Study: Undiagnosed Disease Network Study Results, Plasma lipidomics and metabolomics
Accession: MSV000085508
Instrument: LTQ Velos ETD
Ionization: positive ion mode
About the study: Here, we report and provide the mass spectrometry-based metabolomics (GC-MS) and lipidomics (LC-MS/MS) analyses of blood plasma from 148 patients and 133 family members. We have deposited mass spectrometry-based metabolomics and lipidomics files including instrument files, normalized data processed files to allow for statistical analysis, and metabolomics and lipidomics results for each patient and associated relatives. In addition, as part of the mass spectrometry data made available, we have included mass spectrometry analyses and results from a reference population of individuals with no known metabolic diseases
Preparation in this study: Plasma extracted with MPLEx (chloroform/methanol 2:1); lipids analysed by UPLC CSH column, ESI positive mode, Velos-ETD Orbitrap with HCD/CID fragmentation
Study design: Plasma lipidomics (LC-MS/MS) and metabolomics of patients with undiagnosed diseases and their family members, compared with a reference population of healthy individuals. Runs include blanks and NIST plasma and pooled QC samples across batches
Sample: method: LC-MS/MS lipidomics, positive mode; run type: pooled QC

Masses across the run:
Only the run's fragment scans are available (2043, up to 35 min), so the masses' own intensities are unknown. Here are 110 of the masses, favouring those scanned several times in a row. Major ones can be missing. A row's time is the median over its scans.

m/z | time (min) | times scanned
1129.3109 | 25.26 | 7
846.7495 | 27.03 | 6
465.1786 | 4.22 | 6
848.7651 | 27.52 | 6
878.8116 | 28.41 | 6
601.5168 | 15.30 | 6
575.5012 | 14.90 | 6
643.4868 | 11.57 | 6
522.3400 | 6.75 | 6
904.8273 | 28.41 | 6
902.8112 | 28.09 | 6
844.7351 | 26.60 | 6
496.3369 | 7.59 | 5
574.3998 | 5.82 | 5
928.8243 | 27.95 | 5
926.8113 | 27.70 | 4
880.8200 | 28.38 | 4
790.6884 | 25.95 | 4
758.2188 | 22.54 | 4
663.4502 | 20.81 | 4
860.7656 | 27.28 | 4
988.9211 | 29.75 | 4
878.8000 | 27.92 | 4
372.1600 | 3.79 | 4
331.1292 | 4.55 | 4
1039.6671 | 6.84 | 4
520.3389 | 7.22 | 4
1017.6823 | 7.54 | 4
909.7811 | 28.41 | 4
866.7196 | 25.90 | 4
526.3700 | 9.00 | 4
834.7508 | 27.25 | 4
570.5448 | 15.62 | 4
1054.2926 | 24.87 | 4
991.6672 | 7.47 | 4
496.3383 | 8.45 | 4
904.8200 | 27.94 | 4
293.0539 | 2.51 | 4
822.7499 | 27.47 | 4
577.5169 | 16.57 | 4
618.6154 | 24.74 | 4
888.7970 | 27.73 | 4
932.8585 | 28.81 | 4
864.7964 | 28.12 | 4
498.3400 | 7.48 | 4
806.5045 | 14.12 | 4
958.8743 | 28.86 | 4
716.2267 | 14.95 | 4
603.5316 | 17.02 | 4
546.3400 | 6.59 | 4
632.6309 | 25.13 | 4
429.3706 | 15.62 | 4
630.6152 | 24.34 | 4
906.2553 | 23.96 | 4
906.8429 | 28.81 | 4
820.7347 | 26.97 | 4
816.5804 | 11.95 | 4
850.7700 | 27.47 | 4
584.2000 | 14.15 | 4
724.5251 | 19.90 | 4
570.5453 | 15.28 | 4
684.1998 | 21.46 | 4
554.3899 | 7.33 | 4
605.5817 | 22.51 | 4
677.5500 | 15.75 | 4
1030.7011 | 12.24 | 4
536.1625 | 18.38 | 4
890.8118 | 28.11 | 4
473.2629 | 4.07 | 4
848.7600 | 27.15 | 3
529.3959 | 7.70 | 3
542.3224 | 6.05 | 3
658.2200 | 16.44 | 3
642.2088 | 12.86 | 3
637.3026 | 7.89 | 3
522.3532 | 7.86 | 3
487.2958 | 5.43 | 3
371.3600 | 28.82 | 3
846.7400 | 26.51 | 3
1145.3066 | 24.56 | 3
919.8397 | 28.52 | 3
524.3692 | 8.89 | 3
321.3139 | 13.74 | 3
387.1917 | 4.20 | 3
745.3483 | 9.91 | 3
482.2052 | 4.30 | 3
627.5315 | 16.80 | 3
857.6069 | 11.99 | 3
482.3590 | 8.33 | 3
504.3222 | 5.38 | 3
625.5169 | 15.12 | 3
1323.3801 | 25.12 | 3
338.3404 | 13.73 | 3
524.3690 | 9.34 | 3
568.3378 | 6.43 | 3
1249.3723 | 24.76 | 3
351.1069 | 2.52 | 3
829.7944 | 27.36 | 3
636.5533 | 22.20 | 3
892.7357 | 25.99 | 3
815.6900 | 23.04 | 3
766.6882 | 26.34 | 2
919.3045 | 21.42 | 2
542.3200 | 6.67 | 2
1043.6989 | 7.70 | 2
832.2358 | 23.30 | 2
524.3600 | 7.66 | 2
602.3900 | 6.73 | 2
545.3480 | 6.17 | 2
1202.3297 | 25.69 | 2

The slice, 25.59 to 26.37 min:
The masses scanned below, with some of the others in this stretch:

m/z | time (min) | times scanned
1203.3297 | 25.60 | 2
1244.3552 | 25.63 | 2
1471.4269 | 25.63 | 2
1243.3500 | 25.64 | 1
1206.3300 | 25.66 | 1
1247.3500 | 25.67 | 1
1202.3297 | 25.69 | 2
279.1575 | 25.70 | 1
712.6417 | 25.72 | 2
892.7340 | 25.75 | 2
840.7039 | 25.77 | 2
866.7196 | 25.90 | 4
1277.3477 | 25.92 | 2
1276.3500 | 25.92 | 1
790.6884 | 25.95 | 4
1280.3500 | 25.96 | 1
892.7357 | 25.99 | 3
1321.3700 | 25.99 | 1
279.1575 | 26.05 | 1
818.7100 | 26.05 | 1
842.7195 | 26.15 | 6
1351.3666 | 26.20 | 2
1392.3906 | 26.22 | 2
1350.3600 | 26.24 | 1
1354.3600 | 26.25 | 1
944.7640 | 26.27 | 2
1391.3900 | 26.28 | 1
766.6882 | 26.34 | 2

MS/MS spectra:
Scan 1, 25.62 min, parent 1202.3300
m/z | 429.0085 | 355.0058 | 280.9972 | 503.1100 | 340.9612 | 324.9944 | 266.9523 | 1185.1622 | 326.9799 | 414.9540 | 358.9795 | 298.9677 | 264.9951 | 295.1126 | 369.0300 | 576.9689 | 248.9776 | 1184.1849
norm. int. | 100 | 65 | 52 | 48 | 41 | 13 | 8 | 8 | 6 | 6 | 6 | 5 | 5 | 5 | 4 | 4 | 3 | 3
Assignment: Likely siloxane background ion. A better scan would help confirm this. Estimated probability 0.93.

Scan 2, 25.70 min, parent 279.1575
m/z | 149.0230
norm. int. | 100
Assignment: C16H23O4+; most likely C16H22O4 as [M+H]+. No structure assigned. Estimated probability 0.78. Class: Benzene and substituted derivatives.
Structure candidates for C16H22O4 [M+H]+, most likely first: 0.27 Dibutyl phthalate, CCCCOC(=O)c1ccccc1C(=O)OCCCC; 0.08 Diisobutyl phthalate, CC(C)COC(=O)c1ccccc1C(=O)OCC(C)C; 0.07 Octyl hydrogen phthalate, CCCCCCCCOC(=O)c1ccccc1C(=O)O; 0.58 something else

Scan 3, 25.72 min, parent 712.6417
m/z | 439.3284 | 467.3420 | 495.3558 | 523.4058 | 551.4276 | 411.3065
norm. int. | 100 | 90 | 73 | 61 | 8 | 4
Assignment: Tentative composition C43H86NO6+. Some main peaks are unassigned, so the spectrum may be mixed.

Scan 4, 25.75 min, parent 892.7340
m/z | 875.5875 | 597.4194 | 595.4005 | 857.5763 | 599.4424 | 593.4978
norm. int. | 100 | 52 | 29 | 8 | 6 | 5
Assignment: Ion formula C57H98NO6+; adduct and structure open. A better scan would help confirm this. Some main peaks are unassigned, so the spectrum may be mixed.

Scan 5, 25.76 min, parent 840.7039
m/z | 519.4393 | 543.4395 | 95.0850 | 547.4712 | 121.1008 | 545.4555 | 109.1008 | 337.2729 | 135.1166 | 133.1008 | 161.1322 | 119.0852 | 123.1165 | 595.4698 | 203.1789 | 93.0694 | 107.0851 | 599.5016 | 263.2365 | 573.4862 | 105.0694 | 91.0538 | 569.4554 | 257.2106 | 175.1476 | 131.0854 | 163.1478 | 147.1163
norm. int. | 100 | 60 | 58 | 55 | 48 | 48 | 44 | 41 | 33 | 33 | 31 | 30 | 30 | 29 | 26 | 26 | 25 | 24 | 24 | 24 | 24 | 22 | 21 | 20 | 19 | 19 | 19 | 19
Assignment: Assigned product ions: 547.4712 C35H63O4+, 545.4555 C35H61O4+, 543.4395 C35H59O4+, 519.4393 C33H59O4+, 121.1008 C9H13+, 95.0850 C7H11+. [M+NH4]+ of TG 50:6, C53H90O6 (rule-based lipid annotation). Only the total of carbons and double bonds is known.

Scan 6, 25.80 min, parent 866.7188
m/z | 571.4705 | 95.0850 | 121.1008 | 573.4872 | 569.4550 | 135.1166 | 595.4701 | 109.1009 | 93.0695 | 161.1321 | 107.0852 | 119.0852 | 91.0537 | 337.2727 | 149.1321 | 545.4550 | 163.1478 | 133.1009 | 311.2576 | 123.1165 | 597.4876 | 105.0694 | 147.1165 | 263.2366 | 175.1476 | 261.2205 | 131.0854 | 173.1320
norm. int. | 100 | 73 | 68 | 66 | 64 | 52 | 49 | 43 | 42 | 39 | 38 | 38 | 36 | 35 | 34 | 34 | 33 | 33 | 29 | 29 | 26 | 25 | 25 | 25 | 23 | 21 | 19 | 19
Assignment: Level 3: TG 52:7 | C55H92O6 | [M+NH4]+.

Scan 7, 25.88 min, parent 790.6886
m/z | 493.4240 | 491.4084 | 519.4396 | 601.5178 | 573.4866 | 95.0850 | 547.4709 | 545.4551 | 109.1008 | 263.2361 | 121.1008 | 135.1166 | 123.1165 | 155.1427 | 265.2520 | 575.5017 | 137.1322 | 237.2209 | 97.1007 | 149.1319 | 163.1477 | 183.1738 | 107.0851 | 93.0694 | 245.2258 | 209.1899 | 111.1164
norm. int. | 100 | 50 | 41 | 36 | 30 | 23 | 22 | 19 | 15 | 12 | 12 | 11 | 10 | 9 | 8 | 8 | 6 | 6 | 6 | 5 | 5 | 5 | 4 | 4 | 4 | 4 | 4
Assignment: [M+NH4]+ of TG 46:3, C49H88O6 (rule-based lipid annotation).

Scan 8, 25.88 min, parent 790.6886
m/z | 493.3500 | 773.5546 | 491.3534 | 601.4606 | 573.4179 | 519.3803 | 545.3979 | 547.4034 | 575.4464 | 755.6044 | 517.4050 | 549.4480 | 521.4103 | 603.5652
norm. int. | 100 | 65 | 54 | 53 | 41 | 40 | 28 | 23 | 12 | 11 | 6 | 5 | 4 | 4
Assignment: Tentative composition C49H92NO6+. A better scan would help confirm this. Some main peaks are unassigned, so the spectrum may be mixed.

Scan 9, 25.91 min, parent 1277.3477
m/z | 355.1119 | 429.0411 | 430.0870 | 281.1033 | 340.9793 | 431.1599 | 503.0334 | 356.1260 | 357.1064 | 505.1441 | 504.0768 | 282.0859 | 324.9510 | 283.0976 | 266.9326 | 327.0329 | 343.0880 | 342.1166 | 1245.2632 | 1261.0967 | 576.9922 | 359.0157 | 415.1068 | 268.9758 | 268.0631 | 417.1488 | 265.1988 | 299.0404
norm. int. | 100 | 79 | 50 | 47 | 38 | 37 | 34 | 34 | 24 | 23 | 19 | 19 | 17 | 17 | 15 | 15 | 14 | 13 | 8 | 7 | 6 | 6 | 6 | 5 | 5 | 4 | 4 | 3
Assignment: Likely siloxane background ion. A better scan would help confirm this. Estimated probability 0.93.

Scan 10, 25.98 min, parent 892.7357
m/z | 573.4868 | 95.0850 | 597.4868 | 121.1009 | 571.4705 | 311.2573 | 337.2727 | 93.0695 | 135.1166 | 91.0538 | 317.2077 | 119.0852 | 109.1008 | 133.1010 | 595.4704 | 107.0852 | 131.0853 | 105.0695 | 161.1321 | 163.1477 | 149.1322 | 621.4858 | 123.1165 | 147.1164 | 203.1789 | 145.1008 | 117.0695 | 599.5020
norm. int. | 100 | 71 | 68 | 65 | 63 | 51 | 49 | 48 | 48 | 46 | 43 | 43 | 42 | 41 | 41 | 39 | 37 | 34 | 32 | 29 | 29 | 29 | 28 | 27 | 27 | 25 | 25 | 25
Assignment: Lipid: TG 54:8 (C57H94O6, [M+NH4]+). Only the total of carbons and double bonds is known.

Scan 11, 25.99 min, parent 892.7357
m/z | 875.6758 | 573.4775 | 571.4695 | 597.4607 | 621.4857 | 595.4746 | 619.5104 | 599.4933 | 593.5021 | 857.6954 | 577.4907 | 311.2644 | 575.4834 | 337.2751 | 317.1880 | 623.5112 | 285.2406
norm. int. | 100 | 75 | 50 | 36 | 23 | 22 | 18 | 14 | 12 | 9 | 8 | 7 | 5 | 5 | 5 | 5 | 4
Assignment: Peaks explained: 621.4857 C41H65O4+, 571.4695 C37H63O4+. [M+NH4]+ of TG 54:8, C57H94O6 (rule-based lipid annotation). Only the total of carbons and double bonds is known.

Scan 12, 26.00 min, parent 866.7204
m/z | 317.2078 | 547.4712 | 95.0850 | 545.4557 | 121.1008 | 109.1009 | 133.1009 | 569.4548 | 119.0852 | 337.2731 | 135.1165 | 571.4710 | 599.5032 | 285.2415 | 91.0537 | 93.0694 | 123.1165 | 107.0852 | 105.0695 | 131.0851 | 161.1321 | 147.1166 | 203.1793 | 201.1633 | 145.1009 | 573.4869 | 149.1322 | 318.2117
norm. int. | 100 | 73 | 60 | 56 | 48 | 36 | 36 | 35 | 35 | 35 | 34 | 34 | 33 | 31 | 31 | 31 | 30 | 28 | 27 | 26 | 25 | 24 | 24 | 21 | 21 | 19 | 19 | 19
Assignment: Lipid: TG 52:7 (C55H92O6, [M+NH4]+). Only the total of carbons and double bonds is known.

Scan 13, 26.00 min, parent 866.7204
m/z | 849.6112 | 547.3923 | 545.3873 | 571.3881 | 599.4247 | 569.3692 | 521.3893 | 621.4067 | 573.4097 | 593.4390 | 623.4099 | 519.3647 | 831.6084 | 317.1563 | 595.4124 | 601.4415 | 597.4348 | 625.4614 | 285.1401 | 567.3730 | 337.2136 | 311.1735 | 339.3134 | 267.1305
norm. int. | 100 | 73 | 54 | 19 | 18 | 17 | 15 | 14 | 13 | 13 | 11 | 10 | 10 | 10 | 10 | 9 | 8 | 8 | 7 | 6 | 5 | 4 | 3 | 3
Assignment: Tentative composition C55H96NO6+. Some main peaks are unassigned, so the spectrum may be mixed.

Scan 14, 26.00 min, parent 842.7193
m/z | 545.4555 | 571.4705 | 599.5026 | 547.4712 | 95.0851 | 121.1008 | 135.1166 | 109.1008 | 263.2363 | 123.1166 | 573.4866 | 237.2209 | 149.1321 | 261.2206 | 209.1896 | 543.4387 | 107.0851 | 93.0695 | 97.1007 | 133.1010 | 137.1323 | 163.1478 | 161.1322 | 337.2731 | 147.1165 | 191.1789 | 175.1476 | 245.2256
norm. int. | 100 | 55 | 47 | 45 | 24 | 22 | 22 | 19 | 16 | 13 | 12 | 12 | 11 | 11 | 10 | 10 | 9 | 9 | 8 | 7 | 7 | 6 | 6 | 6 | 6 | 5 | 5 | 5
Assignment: Assigned product ions: 599.5026 C39H67O4+, 571.4705 C37H63O4+, 545.4555 C35H61O4+. Lipid: TG 50:5 (C53H92O6, [M+NH4]+).

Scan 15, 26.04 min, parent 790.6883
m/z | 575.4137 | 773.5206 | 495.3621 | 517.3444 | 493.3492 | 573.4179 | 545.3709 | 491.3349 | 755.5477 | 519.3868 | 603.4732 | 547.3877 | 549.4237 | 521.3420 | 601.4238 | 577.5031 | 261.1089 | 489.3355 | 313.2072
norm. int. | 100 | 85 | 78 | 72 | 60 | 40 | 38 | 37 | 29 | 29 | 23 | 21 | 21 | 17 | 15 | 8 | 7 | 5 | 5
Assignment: Ion formula C49H92NO6+; adduct and structure open. A better scan would help confirm this. Some main peaks are unassigned, so the spectrum may be mixed.

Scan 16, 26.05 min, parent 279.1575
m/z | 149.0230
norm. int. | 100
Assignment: C16H23O4+; most likely C16H22O4 as [M+H]+. No structure assigned. Estimated probability 0.95. Class: Benzene and substituted derivatives.
Structure candidates for C16H22O4 [M+H]+, most likely first: 0.29 Dibutyl phthalate, CCCCOC(=O)c1ccccc1C(=O)OCCCC; 0.08 Diisobutyl phthalate, CC(C)COC(=O)c1ccccc1C(=O)OCC(C)C; 0.07 Octyl hydrogen phthalate, CCCCCCCCOC(=O)c1ccccc1C(=O)O; 0.56 something else

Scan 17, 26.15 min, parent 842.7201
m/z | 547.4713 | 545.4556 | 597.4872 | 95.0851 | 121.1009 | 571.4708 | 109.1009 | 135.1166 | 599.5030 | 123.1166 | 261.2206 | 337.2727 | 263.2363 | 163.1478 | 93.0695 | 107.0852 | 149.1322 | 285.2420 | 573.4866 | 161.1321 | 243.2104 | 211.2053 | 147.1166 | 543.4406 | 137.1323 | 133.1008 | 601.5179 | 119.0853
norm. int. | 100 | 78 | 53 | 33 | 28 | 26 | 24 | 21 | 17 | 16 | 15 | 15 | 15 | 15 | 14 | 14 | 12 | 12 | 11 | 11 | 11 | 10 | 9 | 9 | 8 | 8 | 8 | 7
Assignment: Fragment formulas: 597.4872 C39H65O4+, 547.4713 C35H63O4+, 545.4556 C35H61O4+, 95.0851 C7H11+. Level 3: TG 50:5 | C53H92O6 | [M+NH4]+.

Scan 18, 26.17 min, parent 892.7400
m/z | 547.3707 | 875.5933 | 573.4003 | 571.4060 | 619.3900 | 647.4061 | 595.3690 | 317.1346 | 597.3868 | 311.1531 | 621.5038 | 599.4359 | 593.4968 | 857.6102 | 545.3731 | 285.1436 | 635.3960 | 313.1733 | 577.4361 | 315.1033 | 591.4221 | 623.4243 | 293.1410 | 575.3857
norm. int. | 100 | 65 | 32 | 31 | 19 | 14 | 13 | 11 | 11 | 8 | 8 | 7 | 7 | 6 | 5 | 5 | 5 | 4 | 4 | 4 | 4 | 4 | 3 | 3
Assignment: Ion formula C57H98NO6+; adduct and structure open. A better scan would help confirm this. Some main peaks are unassigned, so the spectrum may be mixed.

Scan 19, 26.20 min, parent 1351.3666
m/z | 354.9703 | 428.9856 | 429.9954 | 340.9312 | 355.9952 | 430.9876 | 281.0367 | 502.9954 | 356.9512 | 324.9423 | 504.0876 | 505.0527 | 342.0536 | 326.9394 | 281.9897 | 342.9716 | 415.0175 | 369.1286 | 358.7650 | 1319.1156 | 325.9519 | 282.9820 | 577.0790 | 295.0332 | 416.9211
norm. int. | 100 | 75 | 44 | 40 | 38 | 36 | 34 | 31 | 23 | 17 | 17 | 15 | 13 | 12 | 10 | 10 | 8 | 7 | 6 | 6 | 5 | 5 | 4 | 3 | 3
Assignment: Likely siloxane background ion. A better scan would help confirm this. Estimated probability 0.93.

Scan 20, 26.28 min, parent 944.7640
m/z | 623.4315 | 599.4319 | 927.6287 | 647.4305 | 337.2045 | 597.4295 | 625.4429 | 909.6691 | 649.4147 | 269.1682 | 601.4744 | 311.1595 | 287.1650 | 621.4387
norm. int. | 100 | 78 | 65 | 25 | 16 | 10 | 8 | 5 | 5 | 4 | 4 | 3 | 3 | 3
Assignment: Tentative composition C61H102NO6+. A better scan would help confirm this. Estimated probability 0.77.

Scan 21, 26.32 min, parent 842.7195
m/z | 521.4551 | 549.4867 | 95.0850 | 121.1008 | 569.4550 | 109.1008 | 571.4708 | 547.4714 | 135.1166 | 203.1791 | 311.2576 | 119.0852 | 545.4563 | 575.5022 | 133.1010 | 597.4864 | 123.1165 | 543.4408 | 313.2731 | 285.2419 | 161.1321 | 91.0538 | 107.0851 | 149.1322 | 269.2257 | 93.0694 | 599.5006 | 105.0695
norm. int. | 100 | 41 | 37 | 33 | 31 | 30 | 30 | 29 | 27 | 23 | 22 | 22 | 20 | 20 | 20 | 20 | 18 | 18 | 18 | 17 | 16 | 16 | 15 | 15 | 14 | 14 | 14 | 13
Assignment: Lipid: TG 50:5 (C53H92O6, [M+NH4]+). Only the total of carbons and double bonds is known.

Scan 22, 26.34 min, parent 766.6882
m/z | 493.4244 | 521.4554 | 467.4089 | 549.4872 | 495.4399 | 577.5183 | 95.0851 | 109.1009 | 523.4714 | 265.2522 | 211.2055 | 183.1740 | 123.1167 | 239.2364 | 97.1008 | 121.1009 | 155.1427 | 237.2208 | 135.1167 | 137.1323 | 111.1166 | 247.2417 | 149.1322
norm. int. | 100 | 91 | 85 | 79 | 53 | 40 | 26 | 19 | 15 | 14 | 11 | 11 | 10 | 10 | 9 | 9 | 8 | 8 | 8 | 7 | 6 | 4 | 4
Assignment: Fragment formulas: 549.4872 C35H65O4+, 521.4554 C33H61O4+, 493.4244 C31H57O4+, 467.4089 C29H55O4+. Level 3: TG 44:1 | C47H88O6 | [M+NH4]+. Sum composition; the individual chains are not resolved.

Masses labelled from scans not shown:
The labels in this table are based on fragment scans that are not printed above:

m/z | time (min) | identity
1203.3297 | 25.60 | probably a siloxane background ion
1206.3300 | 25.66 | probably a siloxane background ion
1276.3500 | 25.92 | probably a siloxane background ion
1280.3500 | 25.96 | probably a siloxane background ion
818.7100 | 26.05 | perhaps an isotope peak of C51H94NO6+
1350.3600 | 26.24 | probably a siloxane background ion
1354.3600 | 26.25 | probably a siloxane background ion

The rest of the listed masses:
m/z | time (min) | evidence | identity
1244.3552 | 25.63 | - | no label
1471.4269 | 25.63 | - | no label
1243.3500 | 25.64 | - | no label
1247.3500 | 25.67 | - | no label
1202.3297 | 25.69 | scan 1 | probably a siloxane background ion
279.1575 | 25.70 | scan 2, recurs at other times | probably C16H22O4 [M+H]+ (perhaps background, or a peak's tail)
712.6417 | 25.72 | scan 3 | tentatively C43H86NO6+ (the spectrum may be mixed)
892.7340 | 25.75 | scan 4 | probably C57H98NO6+ (the spectrum may be mixed)
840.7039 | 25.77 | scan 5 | TG 50:6, C53H90O6 [M+NH4]+
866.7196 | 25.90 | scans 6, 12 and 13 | TG 52:7, C55H92O6 [M+NH4]+
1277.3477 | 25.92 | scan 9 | probably a siloxane background ion
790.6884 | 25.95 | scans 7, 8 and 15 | TG 46:3, C49H88O6 [M+NH4]+
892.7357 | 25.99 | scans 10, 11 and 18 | TG 54:8, C57H94O6 [M+NH4]+
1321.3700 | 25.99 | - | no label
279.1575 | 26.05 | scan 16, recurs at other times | probably C16H22O4 [M+H]+ (perhaps background, or a peak's tail)
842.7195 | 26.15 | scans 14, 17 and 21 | TG 50:5, C53H92O6 [M+NH4]+
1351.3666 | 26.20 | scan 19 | probably a siloxane background ion
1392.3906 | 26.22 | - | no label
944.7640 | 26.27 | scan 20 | tentatively C61H102NO6+
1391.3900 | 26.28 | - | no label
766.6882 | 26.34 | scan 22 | TG 44:1, C47H88O6 [M+NH4]+